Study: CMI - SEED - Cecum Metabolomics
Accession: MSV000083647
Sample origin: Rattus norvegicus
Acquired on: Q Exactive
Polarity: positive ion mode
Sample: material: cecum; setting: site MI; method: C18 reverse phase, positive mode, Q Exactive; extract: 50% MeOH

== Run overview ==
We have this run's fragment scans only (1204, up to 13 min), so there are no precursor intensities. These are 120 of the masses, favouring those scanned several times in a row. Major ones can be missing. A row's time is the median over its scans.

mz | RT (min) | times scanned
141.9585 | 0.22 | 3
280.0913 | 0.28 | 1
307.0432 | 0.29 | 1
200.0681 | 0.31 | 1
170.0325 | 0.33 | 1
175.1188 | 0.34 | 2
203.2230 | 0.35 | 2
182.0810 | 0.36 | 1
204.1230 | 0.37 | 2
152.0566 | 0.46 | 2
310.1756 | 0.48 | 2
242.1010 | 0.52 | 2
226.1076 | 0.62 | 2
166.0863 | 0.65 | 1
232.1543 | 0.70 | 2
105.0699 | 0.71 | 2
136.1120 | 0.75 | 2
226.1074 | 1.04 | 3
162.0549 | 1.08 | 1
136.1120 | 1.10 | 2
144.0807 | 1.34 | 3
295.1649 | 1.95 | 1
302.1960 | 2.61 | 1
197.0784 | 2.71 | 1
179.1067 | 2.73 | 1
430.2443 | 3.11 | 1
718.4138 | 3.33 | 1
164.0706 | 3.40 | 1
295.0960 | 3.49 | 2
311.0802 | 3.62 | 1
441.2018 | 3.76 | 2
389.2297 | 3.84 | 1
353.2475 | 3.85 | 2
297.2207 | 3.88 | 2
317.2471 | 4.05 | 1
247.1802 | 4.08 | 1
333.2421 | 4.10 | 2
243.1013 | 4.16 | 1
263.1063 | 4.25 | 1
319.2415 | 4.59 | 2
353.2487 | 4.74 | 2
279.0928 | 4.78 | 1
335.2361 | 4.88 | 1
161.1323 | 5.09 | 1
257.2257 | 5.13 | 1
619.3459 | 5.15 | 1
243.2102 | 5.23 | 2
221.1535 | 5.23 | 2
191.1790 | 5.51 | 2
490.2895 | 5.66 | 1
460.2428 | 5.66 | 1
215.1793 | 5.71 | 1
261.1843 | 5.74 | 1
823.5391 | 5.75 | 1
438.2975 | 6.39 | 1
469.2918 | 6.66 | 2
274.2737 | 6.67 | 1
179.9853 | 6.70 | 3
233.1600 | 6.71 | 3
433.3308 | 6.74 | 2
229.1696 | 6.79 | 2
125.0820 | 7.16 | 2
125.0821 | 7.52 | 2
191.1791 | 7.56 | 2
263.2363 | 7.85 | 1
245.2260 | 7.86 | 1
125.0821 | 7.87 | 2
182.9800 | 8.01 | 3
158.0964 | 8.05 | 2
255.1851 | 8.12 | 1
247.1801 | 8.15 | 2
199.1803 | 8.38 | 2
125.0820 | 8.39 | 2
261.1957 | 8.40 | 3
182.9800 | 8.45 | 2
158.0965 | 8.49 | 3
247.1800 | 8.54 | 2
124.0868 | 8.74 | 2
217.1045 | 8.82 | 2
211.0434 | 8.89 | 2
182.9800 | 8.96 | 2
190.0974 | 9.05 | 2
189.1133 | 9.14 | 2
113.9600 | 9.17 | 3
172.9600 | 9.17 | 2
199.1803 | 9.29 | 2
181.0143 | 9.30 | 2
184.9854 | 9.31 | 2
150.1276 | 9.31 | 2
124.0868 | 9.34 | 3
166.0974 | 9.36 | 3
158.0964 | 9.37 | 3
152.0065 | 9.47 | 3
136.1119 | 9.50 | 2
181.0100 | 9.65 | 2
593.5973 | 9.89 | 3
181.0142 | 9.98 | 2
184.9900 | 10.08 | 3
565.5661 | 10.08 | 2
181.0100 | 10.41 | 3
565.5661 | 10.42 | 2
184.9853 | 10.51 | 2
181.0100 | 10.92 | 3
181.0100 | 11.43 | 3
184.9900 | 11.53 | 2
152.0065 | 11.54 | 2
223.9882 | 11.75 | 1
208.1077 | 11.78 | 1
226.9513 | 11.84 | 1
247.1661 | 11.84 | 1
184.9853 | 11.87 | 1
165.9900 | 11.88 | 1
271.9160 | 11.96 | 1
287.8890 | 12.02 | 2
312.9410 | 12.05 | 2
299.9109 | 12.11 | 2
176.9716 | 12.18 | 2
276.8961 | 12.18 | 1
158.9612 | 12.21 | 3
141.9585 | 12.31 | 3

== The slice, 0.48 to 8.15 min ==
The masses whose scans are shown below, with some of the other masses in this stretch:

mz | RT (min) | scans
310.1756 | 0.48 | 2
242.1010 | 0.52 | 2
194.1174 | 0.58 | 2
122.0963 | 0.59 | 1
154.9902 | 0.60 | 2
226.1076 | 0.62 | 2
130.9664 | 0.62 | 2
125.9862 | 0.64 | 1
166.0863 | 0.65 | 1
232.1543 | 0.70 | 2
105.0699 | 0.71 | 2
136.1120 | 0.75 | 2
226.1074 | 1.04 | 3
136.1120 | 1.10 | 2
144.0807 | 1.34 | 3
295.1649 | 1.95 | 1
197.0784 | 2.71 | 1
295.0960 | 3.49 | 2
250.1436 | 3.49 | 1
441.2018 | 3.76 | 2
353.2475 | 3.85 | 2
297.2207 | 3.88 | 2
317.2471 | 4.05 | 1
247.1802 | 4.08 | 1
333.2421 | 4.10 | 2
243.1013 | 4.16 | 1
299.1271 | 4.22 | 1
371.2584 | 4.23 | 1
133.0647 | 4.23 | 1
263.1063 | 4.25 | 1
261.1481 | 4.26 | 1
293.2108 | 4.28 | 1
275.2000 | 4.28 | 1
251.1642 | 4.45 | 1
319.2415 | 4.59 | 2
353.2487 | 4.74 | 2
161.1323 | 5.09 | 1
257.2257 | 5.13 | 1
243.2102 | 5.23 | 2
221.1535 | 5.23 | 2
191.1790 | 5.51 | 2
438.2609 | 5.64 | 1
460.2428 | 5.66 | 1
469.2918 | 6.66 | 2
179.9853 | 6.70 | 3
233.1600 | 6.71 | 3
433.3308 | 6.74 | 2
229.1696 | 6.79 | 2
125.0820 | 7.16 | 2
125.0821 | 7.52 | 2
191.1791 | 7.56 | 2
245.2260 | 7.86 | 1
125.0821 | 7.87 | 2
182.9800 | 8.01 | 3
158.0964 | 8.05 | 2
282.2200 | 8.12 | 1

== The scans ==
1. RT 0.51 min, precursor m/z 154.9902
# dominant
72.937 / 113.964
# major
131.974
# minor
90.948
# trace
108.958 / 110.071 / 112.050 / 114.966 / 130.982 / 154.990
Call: Likely inorganic or metal-containing ion.

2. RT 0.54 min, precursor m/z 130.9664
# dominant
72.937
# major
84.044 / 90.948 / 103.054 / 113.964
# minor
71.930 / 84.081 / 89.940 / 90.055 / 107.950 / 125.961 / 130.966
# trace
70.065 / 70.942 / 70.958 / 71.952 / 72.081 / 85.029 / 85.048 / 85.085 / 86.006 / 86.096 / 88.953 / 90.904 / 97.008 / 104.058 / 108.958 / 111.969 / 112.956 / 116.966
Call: Reads as iron adduct ion (FeC2H5NO2+).

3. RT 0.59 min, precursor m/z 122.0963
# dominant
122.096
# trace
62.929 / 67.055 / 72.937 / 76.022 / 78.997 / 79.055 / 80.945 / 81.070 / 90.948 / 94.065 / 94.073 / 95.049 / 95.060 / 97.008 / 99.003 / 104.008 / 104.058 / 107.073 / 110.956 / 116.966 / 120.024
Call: C8H12N+; most likely C8H11N as [M+H]+. No structure assigned.

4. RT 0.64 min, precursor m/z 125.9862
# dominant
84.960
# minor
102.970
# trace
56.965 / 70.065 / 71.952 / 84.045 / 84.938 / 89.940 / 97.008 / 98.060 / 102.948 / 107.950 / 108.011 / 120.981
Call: Reads as calcium adduct ion (CaC3H4NO2+).

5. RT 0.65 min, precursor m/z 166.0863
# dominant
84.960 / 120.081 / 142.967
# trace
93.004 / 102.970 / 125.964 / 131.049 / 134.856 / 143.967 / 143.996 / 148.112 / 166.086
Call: Likely Phenylalanine, NC(Cc1ccccc1)C(=O)O (C9H11NO2, [M+H]+). Much of the strong signal is not assigned to this ion.

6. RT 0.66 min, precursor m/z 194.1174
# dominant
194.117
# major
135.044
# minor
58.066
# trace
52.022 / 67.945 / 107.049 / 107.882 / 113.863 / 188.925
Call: [M]+ of C11H16NO2; best candidate, uncertain: (4-carboxyphenyl)methyl-trimethylazanium, C[N+](C)(C)Cc1ccc(C(=O)O)cc1.
Peak assignments:
  194.117 C11H16NO2+ precursor
  135.044 C8H7O2+
  58.066 C3H8N+
Chance of each structure for C11H16NO2 [M]+:
  (4-carboxyphenyl)methyl-trimethylazanium, C[N+](C)(C)Cc1ccc(C(=O)O)cc1 (58%)
  (3-carboxyphenyl)methyl-trimethylazanium, C[N+](C)(C)Cc1cccc(C(=O)O)c1 (6%)
  none of these (36%)

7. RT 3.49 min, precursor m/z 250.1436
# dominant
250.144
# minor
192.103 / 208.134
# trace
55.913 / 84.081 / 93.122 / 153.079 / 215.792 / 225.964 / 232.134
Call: Ion formula probably C14H20NO3+.
Peak assignments:
  250.144 C14H20NO3+ precursor
  232.134 C14H18NO2+
  208.134 C12H18NO2+
  153.079 C8H11NO2+•
  84.081 C5H10N+

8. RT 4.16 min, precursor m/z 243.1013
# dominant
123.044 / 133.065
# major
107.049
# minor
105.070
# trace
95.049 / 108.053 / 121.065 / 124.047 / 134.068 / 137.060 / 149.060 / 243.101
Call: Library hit: Equol; C15H14O3; [M+H]+; Oc1ccc(C2COc3cc(O)ccc3C2)cc1.
Peak assignments:
  243.101 C15H15O3+ precursor
  149.060 C9H9O2+ (piece *C1COc2cc(O)ccc2C1)
  137.060 C8H9O2+
  133.065 C9H9O+
  123.044 C7H7O2+
  121.065 C8H9O+
  107.049 C7H7O+ hydroxybenzyl
  105.070 C8H9+
  95.049 C6H7O+ (piece *c1ccc(O)cc1)

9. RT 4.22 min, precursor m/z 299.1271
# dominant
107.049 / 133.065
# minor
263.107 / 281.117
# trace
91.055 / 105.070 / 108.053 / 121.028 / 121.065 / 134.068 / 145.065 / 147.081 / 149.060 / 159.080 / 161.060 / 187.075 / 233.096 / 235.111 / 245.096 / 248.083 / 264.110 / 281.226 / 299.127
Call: Level 2: Enterolactone | C18H18O4 | [M+H]+ | O=C1OCC(Cc2cccc(O)c2)C1Cc1cccc(O)c1 No standard was run, so an isomer is possible.
Peak assignments:
  299.127 C18H19O4+ precursor
  281.117 C18H17O3+
  263.107 C18H15O2+
  245.096 C18H13O+
  235.111 C17H15O+
  233.096 C17H13O+
  187.075 C12H11O2+
  161.060 C10H9O2+
  159.080 C11H11O+
  149.060 C9H9O2+
  147.081 C10H11O+
  145.065 C10H9O+
  133.065 C9H9O+
  121.065 C8H9O+
  121.028 C7H5O2+
  107.049 C7H7O+ (piece *Cc1cccc(O)c1)
  105.070 C8H9+

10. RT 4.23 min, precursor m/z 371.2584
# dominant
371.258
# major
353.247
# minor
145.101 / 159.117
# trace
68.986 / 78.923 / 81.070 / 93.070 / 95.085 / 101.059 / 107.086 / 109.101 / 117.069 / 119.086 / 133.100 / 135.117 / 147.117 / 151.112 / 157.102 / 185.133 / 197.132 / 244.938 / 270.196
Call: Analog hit: ChenoDeoxyCholic acid | CC(CCC(=O)O)C1CCC2C3C(O)CC4CC(O)CCC4(C)C3CCC12C | [M+H-H2O]+ | delta -4.0313 | -H4. Ion formula C24H35O3+. Treat the relationship as a lead only.
Peak assignments:
  371.258 C24H35O3+ precursor
  353.247 C24H33O2+
  197.132 C15H17+
  185.133 C14H17+
  159.117 C12H15+
  157.102 C12H13+
  147.117 C11H15+
  145.101 C11H13+
  135.117 C10H15+
  119.086 C9H11+
  117.069 C9H9+
  109.101 C8H13+
  107.086 C8H11+
  101.059 C5H9O2+
  95.085 C7H11+
  93.070 C7H9+
  81.070 C6H9+

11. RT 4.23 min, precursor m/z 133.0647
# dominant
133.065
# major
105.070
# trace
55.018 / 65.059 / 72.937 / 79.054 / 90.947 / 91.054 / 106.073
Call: Ion formula C9H9O+; adduct and structure open.
Peak assignments:
  133.065 C9H9O+ precursor
  105.070 C8H9+
  91.054 C7H7+
  79.054 C6H7+

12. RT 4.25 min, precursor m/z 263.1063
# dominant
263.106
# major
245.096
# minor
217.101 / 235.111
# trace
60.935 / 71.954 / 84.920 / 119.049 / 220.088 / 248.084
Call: Comes out with scan 9, and together they fit one molecule, C18H18O4, as [M+H]+ there and [M+H-2H2O]+ here. So this ion is probably C18H15O2+.
Peak assignments:
  263.106 C18H15O2+ precursor
  248.084 C17H12O2+•
  245.096 C18H13O+
  235.111 C17H15O+
  217.101 C17H13+
  119.049 C8H7O+

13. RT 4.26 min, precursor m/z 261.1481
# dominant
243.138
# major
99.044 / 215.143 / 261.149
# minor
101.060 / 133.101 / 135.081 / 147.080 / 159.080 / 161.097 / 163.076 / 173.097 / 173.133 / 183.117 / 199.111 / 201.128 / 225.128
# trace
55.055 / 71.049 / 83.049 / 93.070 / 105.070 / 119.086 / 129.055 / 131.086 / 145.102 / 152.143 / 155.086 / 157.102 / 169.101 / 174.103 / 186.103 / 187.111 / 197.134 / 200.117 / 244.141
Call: Ion formula C16H21O3+; adduct and structure open.
Peak assignments:
  261.149 C16H21O3+ precursor
  243.138 C16H19O2+
  225.128 C16H17O+
  215.143 C15H19O+
  201.128 C14H17O+
  199.111 C14H15O+
  187.111 C13H15O+
  183.117 C14H15+
  173.133 C13H17+
  173.097 C12H13O+
  163.076 C10H11O2+
  161.097 C11H13O+
  159.080 C11H11O+
  155.086 C12H11+
  147.080 C10H11O+
  145.102 C11H13+
  135.081 C9H11O+
  133.101 C10H13+
  129.055 C6H9O3+
  119.086 C9H11+
  101.060 C5H9O2+
  99.044 C5H7O2+
  55.055 C4H7+

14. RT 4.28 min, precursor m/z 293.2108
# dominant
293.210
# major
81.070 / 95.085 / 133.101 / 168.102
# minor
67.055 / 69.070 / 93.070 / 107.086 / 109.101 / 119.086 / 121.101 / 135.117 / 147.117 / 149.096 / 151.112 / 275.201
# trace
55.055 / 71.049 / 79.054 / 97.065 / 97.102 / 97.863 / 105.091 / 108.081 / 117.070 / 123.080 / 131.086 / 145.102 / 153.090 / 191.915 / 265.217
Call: Ion formula C18H29O3+; adduct and structure open.
Peak assignments:
  293.210 C18H29O3+ precursor
  275.201 C18H27O2+
  265.217 C17H29O2+
  153.090 C9H13O2+
  151.112 C10H15O+
  149.096 C10H13O+
  147.117 C11H15+
  145.102 C11H13+
  135.117 C10H15+
  133.101 C10H13+
  131.086 C10H11+
  123.080 C8H11O+
  121.101 C9H13+
  119.086 C9H11+
  117.070 C9H9+
  109.101 C8H13+
  107.086 C8H11+
  105.091 C5H13O2+
  97.102 C7H13+
  97.065 C6H9O+
  95.085 C7H11+
  93.070 C7H9+
  81.070 C6H9+
  79.054 C6H7+
  71.049 C4H7O+
  69.070 C5H9+
  67.055 C5H7+
  55.055 C4H7+

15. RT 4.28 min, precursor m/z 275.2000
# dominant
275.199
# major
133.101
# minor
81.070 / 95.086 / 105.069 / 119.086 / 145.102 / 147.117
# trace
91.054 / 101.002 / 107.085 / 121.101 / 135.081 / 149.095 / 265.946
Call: Ion formula C18H27O2+; adduct and structure open.
Peak assignments:
  275.199 C18H27O2+ precursor
  147.117 C11H15+
  145.102 C11H13+
  135.081 C9H11O+
  133.101 C10H13+
  121.101 C9H13+
  119.086 C9H11+
  107.085 C8H11+
  105.069 C8H9+
  95.086 C7H11+
  91.054 C7H7+
  81.070 C6H9+

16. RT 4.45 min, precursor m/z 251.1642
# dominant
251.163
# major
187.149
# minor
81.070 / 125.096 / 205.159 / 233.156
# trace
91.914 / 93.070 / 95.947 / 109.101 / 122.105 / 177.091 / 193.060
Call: C15H23O3+; most likely C15H22O3 as [M+H]+. No structure assigned.
Peak assignments:
  251.163 C15H23O3+ precursor
  205.159 C14H21O+
  177.091 C11H13O2+
  125.096 C8H13O+
  109.101 C8H13+
  93.070 C7H9+
  81.070 C6H9+

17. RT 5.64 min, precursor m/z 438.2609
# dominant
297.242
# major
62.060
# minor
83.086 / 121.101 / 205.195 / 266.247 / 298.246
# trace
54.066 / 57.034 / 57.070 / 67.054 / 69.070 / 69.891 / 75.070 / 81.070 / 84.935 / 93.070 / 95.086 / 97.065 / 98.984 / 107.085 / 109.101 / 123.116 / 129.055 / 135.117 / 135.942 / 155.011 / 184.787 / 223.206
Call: lysophosphatidylethanolamine; LPE 15:1; C20H40NO7P; [M+H]+. The chain is known only by its carbons and double bonds.
Peak assignments:
  297.242 C18H33O3+
  266.247 C17H32NO+
  223.206 C15H27O+
  205.195 C15H25+
  155.011 C3H8O5P+
  135.117 C10H15+
  129.055 C6H9O3+
  123.116 C9H15+
  121.101 C9H13+
  109.101 C8H13+
  107.085 C8H11+
  98.984 H4O4P+
  97.065 C6H9O+
  95.086 C7H11+
  93.070 C7H9+
  83.086 C6H11+
  81.070 C6H9+
  69.070 C5H9+
  62.060 C2H8NO+
  57.034 C3H5O+

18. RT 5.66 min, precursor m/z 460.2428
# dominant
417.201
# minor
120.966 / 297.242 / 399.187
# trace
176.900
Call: Comes out with scan 17, and the two masses fit one molecule, C20H40NO7P, as [M+H]+ there and [M+Na]+ here. Tentatively the lipid LPE 15:1 (C20H40NO7P, [M+Na]+).
Peak assignments:
  417.201 C18H35NaO7P+
  297.242 C18H33O3+

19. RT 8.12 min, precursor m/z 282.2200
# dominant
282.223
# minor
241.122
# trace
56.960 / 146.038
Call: Ion formula probably C20H28N+. This scan alone may not settle the call.

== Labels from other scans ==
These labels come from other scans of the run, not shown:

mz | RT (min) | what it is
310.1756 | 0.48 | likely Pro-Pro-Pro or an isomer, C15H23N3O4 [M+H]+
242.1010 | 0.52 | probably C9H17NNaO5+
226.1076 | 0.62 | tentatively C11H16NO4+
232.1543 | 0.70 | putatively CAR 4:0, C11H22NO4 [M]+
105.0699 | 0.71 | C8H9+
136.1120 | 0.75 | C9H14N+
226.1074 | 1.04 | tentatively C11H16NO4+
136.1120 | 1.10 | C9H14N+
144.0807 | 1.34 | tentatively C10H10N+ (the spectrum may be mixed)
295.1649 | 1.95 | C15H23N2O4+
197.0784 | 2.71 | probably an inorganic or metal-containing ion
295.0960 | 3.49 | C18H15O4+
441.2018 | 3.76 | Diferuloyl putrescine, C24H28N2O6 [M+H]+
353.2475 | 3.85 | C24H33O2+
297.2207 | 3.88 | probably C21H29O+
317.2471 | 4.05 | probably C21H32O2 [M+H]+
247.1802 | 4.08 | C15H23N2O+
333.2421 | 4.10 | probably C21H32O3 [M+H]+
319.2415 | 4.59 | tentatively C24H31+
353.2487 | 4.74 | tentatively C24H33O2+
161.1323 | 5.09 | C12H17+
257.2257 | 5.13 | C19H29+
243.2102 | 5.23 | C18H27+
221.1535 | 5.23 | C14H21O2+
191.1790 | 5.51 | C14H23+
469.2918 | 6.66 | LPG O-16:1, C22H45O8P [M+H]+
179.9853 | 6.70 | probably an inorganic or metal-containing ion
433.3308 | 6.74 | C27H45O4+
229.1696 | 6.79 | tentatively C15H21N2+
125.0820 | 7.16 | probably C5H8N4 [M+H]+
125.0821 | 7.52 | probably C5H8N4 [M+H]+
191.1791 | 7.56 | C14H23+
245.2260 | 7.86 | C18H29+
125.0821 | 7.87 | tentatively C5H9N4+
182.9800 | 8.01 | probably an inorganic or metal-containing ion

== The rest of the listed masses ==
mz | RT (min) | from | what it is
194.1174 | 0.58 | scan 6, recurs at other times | tentatively (4-carboxyphenyl)methyl-trimethylazanium, C11H16NO2 [M]+, usually a lab contaminant (perhaps background, or a peak's tail)
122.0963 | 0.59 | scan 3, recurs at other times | probably C8H11N [M+H]+ (perhaps background, or a peak's tail)
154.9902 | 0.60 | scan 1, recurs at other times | probably an inorganic or metal-containing ion (perhaps background, or a peak's tail)
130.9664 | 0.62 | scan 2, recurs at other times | probably an iron adduct ion (perhaps background, or a peak's tail)
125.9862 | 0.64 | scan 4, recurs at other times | probably a calcium adduct ion (perhaps background, or a peak's tail)
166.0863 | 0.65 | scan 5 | likely Phenylalanine, C9H11NO2 [M+H]+ (the spectrum may be mixed)
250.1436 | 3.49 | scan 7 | tentatively C14H20NO3+
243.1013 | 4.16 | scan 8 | putatively Equol, C15H14O3 [M+H]+
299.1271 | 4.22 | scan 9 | putatively Enterolactone, C18H18O4 [M+H]+
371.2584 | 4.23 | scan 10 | C24H35O3+
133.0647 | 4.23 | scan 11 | C9H9O+
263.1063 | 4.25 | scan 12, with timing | probably [M+H-2H2O]+ of the molecule that gives 299.1271 (putatively Enterolactone)
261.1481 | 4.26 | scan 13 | C16H21O3+
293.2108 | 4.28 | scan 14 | C18H29O3+
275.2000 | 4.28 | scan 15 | C18H27O2+
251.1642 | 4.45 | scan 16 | probably C15H22O3 [M+H]+
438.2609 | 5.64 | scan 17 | LPE 15:1, C20H40NO7P [M+H]+
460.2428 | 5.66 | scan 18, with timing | probably [M+Na]+ of the molecule that gives 438.2609 (LPE 15:1)
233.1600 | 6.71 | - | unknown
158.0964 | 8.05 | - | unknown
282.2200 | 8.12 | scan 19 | tentatively C20H28N+

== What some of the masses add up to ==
- At 4.22 min, 2 masses probably come from one molecule, putatively Enterolactone (C18H18O4): 299.1271 [M+H]+ and 263.1063 [M+H-2H2O]+.
- At 5.64 min, 2 masses probably come from one molecule, LPE 15:1 (C20H40NO7P): 438.2609 [M+H]+ and 460.2428 [M+Na]+.